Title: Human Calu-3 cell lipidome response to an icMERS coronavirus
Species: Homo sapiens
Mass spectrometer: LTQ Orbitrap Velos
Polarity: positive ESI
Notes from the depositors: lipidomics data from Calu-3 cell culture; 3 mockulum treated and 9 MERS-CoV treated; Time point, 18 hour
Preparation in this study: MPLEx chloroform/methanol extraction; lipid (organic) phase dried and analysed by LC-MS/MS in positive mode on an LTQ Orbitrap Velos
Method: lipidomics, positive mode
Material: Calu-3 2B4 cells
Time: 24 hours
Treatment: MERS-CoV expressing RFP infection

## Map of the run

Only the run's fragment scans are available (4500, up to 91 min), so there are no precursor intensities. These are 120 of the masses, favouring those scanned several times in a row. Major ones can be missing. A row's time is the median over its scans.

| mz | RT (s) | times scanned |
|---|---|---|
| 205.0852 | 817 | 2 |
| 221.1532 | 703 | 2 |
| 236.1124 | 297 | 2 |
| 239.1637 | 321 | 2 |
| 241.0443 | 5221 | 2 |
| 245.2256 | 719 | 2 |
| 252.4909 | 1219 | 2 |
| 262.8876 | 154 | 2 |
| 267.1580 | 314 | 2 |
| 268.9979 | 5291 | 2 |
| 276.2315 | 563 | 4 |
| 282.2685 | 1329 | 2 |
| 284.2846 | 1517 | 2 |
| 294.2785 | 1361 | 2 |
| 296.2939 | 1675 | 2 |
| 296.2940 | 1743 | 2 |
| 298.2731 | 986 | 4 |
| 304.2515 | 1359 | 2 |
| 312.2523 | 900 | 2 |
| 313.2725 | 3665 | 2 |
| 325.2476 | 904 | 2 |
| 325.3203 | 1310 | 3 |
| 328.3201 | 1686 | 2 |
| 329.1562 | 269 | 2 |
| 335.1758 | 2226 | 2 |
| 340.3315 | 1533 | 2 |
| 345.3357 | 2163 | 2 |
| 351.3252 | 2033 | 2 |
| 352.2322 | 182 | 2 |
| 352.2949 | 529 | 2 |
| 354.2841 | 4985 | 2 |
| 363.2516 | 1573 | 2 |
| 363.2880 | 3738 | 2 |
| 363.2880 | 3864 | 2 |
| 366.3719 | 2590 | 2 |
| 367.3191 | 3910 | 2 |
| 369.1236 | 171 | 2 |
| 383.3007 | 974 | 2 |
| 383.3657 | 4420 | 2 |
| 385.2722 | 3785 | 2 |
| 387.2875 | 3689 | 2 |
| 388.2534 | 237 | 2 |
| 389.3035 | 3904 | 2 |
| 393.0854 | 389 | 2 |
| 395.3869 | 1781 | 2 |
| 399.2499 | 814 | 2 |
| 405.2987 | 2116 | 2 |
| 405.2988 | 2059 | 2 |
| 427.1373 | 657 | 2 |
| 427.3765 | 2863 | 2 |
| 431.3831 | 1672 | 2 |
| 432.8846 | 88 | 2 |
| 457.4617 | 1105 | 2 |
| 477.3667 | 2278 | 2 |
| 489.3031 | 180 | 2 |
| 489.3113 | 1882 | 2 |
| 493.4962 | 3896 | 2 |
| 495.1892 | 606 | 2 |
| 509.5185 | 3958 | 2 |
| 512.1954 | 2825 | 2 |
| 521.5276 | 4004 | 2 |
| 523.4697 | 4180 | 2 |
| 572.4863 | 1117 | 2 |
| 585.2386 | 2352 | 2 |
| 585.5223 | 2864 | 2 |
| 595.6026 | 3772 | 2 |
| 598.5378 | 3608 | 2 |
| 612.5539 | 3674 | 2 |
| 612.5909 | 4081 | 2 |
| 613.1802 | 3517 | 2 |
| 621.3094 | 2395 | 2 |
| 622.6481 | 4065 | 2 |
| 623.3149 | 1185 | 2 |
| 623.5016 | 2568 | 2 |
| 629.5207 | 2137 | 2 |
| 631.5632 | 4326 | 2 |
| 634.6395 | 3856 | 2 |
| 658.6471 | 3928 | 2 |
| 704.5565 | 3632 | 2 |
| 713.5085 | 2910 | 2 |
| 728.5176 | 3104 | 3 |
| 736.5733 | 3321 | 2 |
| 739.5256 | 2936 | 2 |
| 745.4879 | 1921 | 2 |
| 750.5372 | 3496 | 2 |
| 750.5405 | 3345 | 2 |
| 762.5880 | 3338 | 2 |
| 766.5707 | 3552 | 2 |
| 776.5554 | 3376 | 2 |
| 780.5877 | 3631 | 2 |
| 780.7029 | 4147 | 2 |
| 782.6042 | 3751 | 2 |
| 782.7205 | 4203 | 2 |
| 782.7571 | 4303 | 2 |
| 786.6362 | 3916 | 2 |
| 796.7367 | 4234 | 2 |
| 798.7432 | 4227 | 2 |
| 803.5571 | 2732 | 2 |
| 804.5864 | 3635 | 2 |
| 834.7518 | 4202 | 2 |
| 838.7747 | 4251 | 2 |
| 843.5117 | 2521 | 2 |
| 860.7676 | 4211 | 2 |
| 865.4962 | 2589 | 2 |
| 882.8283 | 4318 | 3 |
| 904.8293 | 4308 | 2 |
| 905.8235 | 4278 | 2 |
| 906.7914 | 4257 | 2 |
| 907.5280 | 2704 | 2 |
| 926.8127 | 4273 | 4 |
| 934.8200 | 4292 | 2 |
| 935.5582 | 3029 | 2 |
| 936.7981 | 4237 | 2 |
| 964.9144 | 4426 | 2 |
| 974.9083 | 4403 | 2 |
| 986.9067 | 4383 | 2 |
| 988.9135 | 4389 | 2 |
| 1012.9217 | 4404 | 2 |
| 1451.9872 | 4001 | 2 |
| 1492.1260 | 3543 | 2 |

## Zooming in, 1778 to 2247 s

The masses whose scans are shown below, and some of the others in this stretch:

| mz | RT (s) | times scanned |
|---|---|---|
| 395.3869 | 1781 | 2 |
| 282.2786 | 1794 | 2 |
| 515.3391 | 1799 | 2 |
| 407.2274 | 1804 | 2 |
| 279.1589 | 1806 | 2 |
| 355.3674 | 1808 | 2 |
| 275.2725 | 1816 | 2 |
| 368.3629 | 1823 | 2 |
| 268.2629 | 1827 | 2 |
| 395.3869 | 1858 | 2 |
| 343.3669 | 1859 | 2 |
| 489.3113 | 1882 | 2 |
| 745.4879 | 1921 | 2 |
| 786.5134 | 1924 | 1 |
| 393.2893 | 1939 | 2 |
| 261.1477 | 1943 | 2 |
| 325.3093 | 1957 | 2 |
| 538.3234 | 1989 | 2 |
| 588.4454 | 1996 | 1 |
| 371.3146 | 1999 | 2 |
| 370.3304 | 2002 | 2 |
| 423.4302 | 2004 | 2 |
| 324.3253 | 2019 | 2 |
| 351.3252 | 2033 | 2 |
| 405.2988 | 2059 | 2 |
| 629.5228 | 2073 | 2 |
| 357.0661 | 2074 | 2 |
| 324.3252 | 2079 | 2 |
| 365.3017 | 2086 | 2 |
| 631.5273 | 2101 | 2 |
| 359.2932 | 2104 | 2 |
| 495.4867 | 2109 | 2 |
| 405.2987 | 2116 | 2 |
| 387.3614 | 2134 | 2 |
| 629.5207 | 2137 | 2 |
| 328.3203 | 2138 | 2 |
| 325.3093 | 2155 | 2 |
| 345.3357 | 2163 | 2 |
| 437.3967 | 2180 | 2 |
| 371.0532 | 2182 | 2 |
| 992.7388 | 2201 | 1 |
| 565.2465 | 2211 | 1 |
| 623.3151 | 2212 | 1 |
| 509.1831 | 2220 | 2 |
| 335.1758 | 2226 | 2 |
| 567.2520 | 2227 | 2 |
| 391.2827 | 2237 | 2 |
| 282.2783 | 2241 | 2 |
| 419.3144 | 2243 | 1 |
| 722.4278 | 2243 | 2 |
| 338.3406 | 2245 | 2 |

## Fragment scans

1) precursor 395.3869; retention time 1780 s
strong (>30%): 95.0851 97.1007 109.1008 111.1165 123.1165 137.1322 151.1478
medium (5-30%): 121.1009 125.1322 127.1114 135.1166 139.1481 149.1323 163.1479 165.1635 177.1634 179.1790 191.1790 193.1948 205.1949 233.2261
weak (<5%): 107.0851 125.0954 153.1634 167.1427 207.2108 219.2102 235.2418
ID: Ion C26H51O2+, likely [M+H]+ of C26H50O2; structure open. (p = 0.81).
Peak formulas, by exact mass: 95.0851 C7H11+; 97.1007 C7H13+; 109.1008 C8H13+; 111.1165 C8H15+; 121.1009 C9H13+; 123.1165 C9H15+; 125.1322 C9H17+; 127.1114 C8H15O+; 135.1166 C10H15+; 137.1322 C10H17+; 139.1481 C10H19+; 149.1323 C11H17+; 151.1478 C11H19+; 153.1634 C11H21+; 163.1479 C12H19+; 165.1635 C12H21+; 167.1427 C11H19O+; 177.1634 C13H21+; 179.1790 C13H23+; 191.1790 C14H23+; 193.1948 C14H25+; 205.1949 C15H25+; 235.2418 C17H31+

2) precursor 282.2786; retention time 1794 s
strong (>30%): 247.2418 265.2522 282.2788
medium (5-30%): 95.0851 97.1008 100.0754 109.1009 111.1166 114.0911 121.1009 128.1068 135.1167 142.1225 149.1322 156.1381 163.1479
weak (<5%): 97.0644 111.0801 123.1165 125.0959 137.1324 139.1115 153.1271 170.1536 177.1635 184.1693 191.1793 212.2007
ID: FA 18:1 amide, C18H35NO, [M+H]+ (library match). The chain is known only by its carbons and double bonds. Belongs to fatty acid amide.
Peak formulas, by exact mass: 95.0851 C7H11+; 97.0644 C6H9O+; 97.1008 C7H13+; 100.0754 C5H10NO+; 109.1009 C8H13+; 111.0801 C7H11O+; 111.1166 C8H15+; 114.0911 C6H12NO+; 121.1009 C9H13+; 123.1165 C9H15+; 125.0959 C8H13O+; 128.1068 C7H14NO+; 135.1167 C10H15+; 137.1324 C10H17+; 139.1115 C9H15O+; 142.1225 C8H16NO+; 149.1322 C11H17+; 153.1271 C10H17O+; 156.1381 C9H18NO+; 170.1536 C10H20NO+; 184.1693 C11H22NO+ (C7H14 lost); 212.2007 C13H26NO+ (C5H10 lost); 247.2418 C18H31+ (H2O + NH3 lost); 265.2522 C18H33O+ (NH3 lost); 282.2788 C18H36NO+ precursor

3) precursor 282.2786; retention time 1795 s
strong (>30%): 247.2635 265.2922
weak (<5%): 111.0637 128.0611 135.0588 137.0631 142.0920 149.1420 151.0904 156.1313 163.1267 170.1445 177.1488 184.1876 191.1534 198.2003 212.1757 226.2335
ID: Ion formula probably C18H36NO+. Some main peaks are unassigned, so the spectrum may be mixed.

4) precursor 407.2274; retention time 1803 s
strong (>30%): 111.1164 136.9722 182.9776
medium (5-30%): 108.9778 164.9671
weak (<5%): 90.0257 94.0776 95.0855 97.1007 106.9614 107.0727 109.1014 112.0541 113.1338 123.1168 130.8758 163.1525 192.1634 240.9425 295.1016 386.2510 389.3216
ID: Ion C20H39O4S2+, likely [M+H]+ of C20H38O4S2; structure open. (p = 0.96).
Peak formulas, by exact mass: 108.9778 C2H5OS2+; 111.1164 C8H15+; 123.1168 C9H15+; 136.9722 C3H5O2S2+; 164.9671 C4H5O3S2+; 182.9776 C4H7O4S2+
Candidates for C20H38O4S2 [M+H]+, with the chance of each: 0.26 CCCCC(CC)COC(=O)CSSCC(=O)OCC(CC)CCCC; 0.12 CC(C)CCCCCOC(=O)CSSCC(=O)OCCCCCC(C)C; 0.06 octyl 2-[(2-octoxy-2-oxoethyl)disulfanyl]acetate, CCCCCCCCOC(=O)CSSCC(=O)OCCCCCCCC; 0.56 none of these

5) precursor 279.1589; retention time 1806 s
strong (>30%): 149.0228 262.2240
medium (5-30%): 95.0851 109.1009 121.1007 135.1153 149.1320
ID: Ion C16H23O4+, likely [M+H]+ of C16H22O4; structure open. (p = 0.96). Class: Benzene and substituted derivatives.
Peak formulas, by exact mass: 95.0851 C7H11+; 109.1009 C8H13+; 121.1007 C9H13+; 149.0228 C8H5O3+; 149.1320 C11H17+

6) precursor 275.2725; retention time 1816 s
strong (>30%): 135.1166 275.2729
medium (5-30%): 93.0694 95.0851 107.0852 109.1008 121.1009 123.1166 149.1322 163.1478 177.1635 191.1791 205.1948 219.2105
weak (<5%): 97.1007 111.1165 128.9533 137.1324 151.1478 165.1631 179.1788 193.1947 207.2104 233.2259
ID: Composition C20H35+; not identified further. (p = 1.00). Class: Unsaturated hydrocarbons.
Peak formulas, by exact mass: 93.0694 C7H9+; 95.0851 C7H11+; 97.1007 C7H13+; 107.0852 C8H11+; 109.1008 C8H13+; 111.1165 C8H15+; 121.1009 C9H13+; 123.1166 C9H15+; 135.1166 C10H15+; 137.1324 C10H17+; 149.1322 C11H17+; 151.1478 C11H19+; 163.1478 C12H19+; 165.1631 C12H21+; 177.1635 C13H21+ (C7H14 lost); 179.1788 C13H23+ (C7H12 lost); 191.1791 C14H23+ (C6H12 lost); 193.1947 C14H25+ (C6H10 lost); 205.1948 C15H25+ (C5H10 lost); 219.2105 C16H27+ (C4H8 lost); 233.2259 C17H29+ (C3H6 lost); 275.2729 C20H35+ precursor

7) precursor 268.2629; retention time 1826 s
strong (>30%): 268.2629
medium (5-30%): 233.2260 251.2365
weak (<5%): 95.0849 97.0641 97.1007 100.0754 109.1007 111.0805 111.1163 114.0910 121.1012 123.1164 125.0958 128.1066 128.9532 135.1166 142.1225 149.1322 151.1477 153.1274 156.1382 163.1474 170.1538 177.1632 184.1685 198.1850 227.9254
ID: Composition C17H34NO+; not identified further. (p = 0.97).
Peak formulas, by exact mass: 95.0849 C7H11+; 97.0641 C6H9O+; 97.1007 C7H13+; 100.0754 C5H10NO+; 109.1007 C8H13+; 111.0805 C7H11O+; 111.1163 C8H15+; 114.0910 C6H12NO+; 121.1012 C9H13+; 123.1164 C9H15+; 125.0958 C8H13O+; 128.1066 C7H14NO+; 135.1166 C10H15+; 142.1225 C8H16NO+; 151.1477 C11H19+; 153.1274 C10H17O+; 156.1382 C9H18NO+; 170.1538 C10H20NO+ (C7H14 lost); 184.1685 C11H22NO+ (C6H12 lost); 198.1850 C12H24NO+ (C5H10 lost); 233.2260 C17H29+ (H2O + NH3 lost); 251.2365 C17H31O+ (NH3 lost); 268.2629 C17H34NO+ precursor

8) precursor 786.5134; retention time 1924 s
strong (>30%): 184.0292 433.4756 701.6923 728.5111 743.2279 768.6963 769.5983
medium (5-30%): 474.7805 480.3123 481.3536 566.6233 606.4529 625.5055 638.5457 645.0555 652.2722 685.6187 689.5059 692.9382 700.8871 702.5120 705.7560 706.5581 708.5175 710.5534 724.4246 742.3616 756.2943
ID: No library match. No formula scored well. Losses from the precursor: SO3 to 706.5581, C6H12O6 to 606.4529.

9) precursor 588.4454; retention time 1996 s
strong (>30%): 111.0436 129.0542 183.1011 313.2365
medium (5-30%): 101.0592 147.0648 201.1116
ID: Ion C32H62NO8+, likely [M+NH4]+ of C32H58O8; structure open. (p = 0.96).
Peak formulas, by exact mass: 101.0592 C5H9O2+; 111.0436 C6H7O2+; 129.0542 C6H9O3+; 147.0648 C6H11O4+; 183.1011 C10H15O3+; 201.1116 C10H17O4+; 313.2365 C18H33O4+

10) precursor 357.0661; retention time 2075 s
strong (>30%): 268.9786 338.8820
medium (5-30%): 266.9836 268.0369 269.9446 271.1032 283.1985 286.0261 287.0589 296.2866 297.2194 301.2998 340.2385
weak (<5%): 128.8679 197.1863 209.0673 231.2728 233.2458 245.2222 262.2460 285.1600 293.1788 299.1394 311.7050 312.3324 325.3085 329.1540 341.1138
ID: Ion formula probably C15H18ClN2O4S+. (p = 0.53).
Peak formulas, by exact mass: 268.0369 C12H11ClNO4+ (C3H7NS lost); 268.9786 C10H6ClN2O3S+ (C5H12O lost)

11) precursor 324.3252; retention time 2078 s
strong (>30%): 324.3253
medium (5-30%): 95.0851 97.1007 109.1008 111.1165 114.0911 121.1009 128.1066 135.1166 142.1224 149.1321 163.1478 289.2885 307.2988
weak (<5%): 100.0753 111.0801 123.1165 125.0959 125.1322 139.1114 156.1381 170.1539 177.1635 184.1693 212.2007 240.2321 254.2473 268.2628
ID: Composition C21H42NO+; not identified further. (p = 1.00). Class: Fatty Acyls.
Peak formulas, by exact mass: 95.0851 C7H11+; 97.1007 C7H13+; 100.0753 C5H10NO+; 109.1008 C8H13+; 111.0801 C7H11O+; 111.1165 C8H15+; 114.0911 C6H12NO+; 121.1009 C9H13+; 123.1165 C9H15+; 125.0959 C8H13O+; 125.1322 C9H17+; 128.1066 C7H14NO+; 135.1166 C10H15+; 139.1114 C9H15O+; 142.1224 C8H16NO+; 149.1321 C11H17+; 156.1381 C9H18NO+; 163.1478 C12H19+; 170.1539 C10H20NO+; 177.1635 C13H21+; 184.1693 C11H22NO+; 212.2007 C13H26NO+; 240.2321 C15H30NO+ (C6H12 lost); 254.2473 C16H32NO+ (C5H10 lost); 268.2628 C17H34NO+ (C4H8 lost); 289.2885 C21H37+ (H2O + NH3 lost); 307.2988 C21H39O+ (NH3 lost); 324.3253 C21H42NO+ precursor

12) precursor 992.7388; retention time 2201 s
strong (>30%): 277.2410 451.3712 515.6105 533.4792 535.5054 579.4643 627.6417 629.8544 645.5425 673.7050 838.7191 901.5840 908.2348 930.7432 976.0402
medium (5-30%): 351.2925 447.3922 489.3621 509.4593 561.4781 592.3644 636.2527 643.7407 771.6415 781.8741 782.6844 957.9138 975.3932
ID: Ion formula probably C57H102NO12+. This scan alone may not settle the call.

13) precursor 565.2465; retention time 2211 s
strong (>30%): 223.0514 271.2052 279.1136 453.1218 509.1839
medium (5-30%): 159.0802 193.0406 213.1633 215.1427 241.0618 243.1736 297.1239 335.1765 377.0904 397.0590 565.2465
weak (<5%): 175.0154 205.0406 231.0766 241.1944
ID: Ion formula probably C29H43O7P2+. (p = 0.58).
Peak formulas, by exact mass: 159.0802 C11H11O+; 213.1633 C16H21+; 215.1427 C15H19O+; 223.0514 C11H12O3P+; 241.0618 C11H14O4P+; 243.1736 C17H23O+; 271.2052 C19H27O+; 279.1136 C15H20O3P+; 297.1239 C15H22O4P+; 335.1765 C19H28O3P+; 377.0904 C15H23O7P2+; 397.0590 C17H19O7P2+; 453.1218 C21H27O7P2+; 509.1839 C25H35O7P2+ (C4H8 lost); 565.2465 C29H43O7P2+ precursor

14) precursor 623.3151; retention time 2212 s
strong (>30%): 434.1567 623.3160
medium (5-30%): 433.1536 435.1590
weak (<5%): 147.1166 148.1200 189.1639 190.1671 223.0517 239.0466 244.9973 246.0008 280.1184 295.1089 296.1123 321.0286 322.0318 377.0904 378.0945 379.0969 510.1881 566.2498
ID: Ion formula probably C33H51O7P2+. The selected precursor is its M+2 isotope peak.

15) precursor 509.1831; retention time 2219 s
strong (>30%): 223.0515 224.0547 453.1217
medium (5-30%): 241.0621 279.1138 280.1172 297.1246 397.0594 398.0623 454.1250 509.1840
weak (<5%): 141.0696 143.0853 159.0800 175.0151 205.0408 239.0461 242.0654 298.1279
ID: Reads as metal adduct ion. (p = 0.66)

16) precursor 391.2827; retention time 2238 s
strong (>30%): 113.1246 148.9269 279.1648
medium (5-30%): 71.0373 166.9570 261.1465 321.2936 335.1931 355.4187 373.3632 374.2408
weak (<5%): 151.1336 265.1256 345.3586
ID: Ion formula probably C24H39O4+. Some main peaks are unassigned, so the spectrum may be mixed.

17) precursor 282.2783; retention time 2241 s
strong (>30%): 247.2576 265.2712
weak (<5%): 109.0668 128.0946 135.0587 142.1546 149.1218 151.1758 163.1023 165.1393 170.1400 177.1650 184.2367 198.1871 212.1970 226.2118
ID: Ion formula probably C18H36NO+. Some main peaks are unassigned, so the spectrum may be mixed.

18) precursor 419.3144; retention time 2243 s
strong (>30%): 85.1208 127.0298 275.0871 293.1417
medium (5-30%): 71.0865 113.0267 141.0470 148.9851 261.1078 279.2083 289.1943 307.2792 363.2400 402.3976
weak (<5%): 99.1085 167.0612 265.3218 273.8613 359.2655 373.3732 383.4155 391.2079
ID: Composition C26H43O4+; not identified further. This scan alone may not settle the call. Some main peaks are unassigned, so the spectrum may be mixed.

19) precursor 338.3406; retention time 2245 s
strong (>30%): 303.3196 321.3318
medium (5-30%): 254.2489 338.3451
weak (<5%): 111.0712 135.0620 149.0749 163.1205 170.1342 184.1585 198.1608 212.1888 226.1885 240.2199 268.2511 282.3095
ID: Composition C22H44NO+; not identified further. This scan alone may not settle the call. Some main peaks are unassigned, so the spectrum may be mixed.

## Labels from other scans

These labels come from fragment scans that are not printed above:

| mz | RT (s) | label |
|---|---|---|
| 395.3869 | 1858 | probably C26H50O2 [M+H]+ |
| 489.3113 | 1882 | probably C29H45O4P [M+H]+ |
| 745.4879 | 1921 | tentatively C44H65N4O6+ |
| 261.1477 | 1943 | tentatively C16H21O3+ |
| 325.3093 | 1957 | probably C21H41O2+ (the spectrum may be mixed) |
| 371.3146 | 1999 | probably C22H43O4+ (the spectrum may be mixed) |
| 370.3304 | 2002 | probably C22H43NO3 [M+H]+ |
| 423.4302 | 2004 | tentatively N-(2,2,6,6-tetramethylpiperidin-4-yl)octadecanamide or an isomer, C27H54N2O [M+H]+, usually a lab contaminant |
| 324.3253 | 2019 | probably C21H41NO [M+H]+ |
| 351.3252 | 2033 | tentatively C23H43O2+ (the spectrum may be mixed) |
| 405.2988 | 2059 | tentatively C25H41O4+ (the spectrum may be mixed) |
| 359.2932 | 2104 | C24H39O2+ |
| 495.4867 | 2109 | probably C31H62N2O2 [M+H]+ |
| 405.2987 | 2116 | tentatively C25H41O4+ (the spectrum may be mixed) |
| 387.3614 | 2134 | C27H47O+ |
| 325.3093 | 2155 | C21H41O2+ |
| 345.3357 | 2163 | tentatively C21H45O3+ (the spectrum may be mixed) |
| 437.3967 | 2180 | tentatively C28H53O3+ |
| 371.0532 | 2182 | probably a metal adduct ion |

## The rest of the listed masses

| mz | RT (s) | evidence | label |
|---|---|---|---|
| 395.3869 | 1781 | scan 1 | probably C26H50O2 [M+H]+ |
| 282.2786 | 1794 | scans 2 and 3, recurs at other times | putatively FA 18:1 amide, C18H35NO [M+H]+, usually a lab contaminant (perhaps background, or a peak's tail) |
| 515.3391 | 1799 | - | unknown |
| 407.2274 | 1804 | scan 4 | probably C20H38O4S2 [M+H]+ |
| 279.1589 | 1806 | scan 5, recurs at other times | probably C16H22O4 [M+H]+ (perhaps background, or a peak's tail) |
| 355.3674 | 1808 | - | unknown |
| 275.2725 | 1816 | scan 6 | C20H35+ |
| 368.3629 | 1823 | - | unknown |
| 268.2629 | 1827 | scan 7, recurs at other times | C17H34NO+ (perhaps background, or a peak's tail) |
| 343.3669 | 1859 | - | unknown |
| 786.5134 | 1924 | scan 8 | unknown |
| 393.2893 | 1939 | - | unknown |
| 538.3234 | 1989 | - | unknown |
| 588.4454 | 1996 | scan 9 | probably C32H58O8 [M+NH4]+ |
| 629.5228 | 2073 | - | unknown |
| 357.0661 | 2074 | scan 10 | tentatively C15H18ClN2O4S+ |
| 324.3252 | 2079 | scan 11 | C21H42NO+ |
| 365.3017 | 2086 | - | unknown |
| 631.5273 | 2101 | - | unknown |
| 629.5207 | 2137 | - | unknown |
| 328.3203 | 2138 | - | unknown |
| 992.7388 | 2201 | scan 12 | tentatively C57H102NO12+ |
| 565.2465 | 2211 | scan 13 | tentatively C29H43O7P2+ |
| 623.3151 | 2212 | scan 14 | perhaps an isotope peak of C33H51O7P2+ |
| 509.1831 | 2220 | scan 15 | probably a metal adduct ion |
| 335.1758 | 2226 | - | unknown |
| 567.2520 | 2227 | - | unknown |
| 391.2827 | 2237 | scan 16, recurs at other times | tentatively C24H39O4+ (the spectrum may be mixed) (perhaps background, or a peak's tail) |
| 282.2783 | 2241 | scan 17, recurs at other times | tentatively C18H36NO+ (the spectrum may be mixed) (perhaps background, or a peak's tail) |
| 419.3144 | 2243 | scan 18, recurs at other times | probably C26H43O4+ (the spectrum may be mixed) (perhaps background, or a peak's tail) |
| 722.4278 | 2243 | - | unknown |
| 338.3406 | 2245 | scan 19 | probably C22H44NO+ (the spectrum may be mixed) |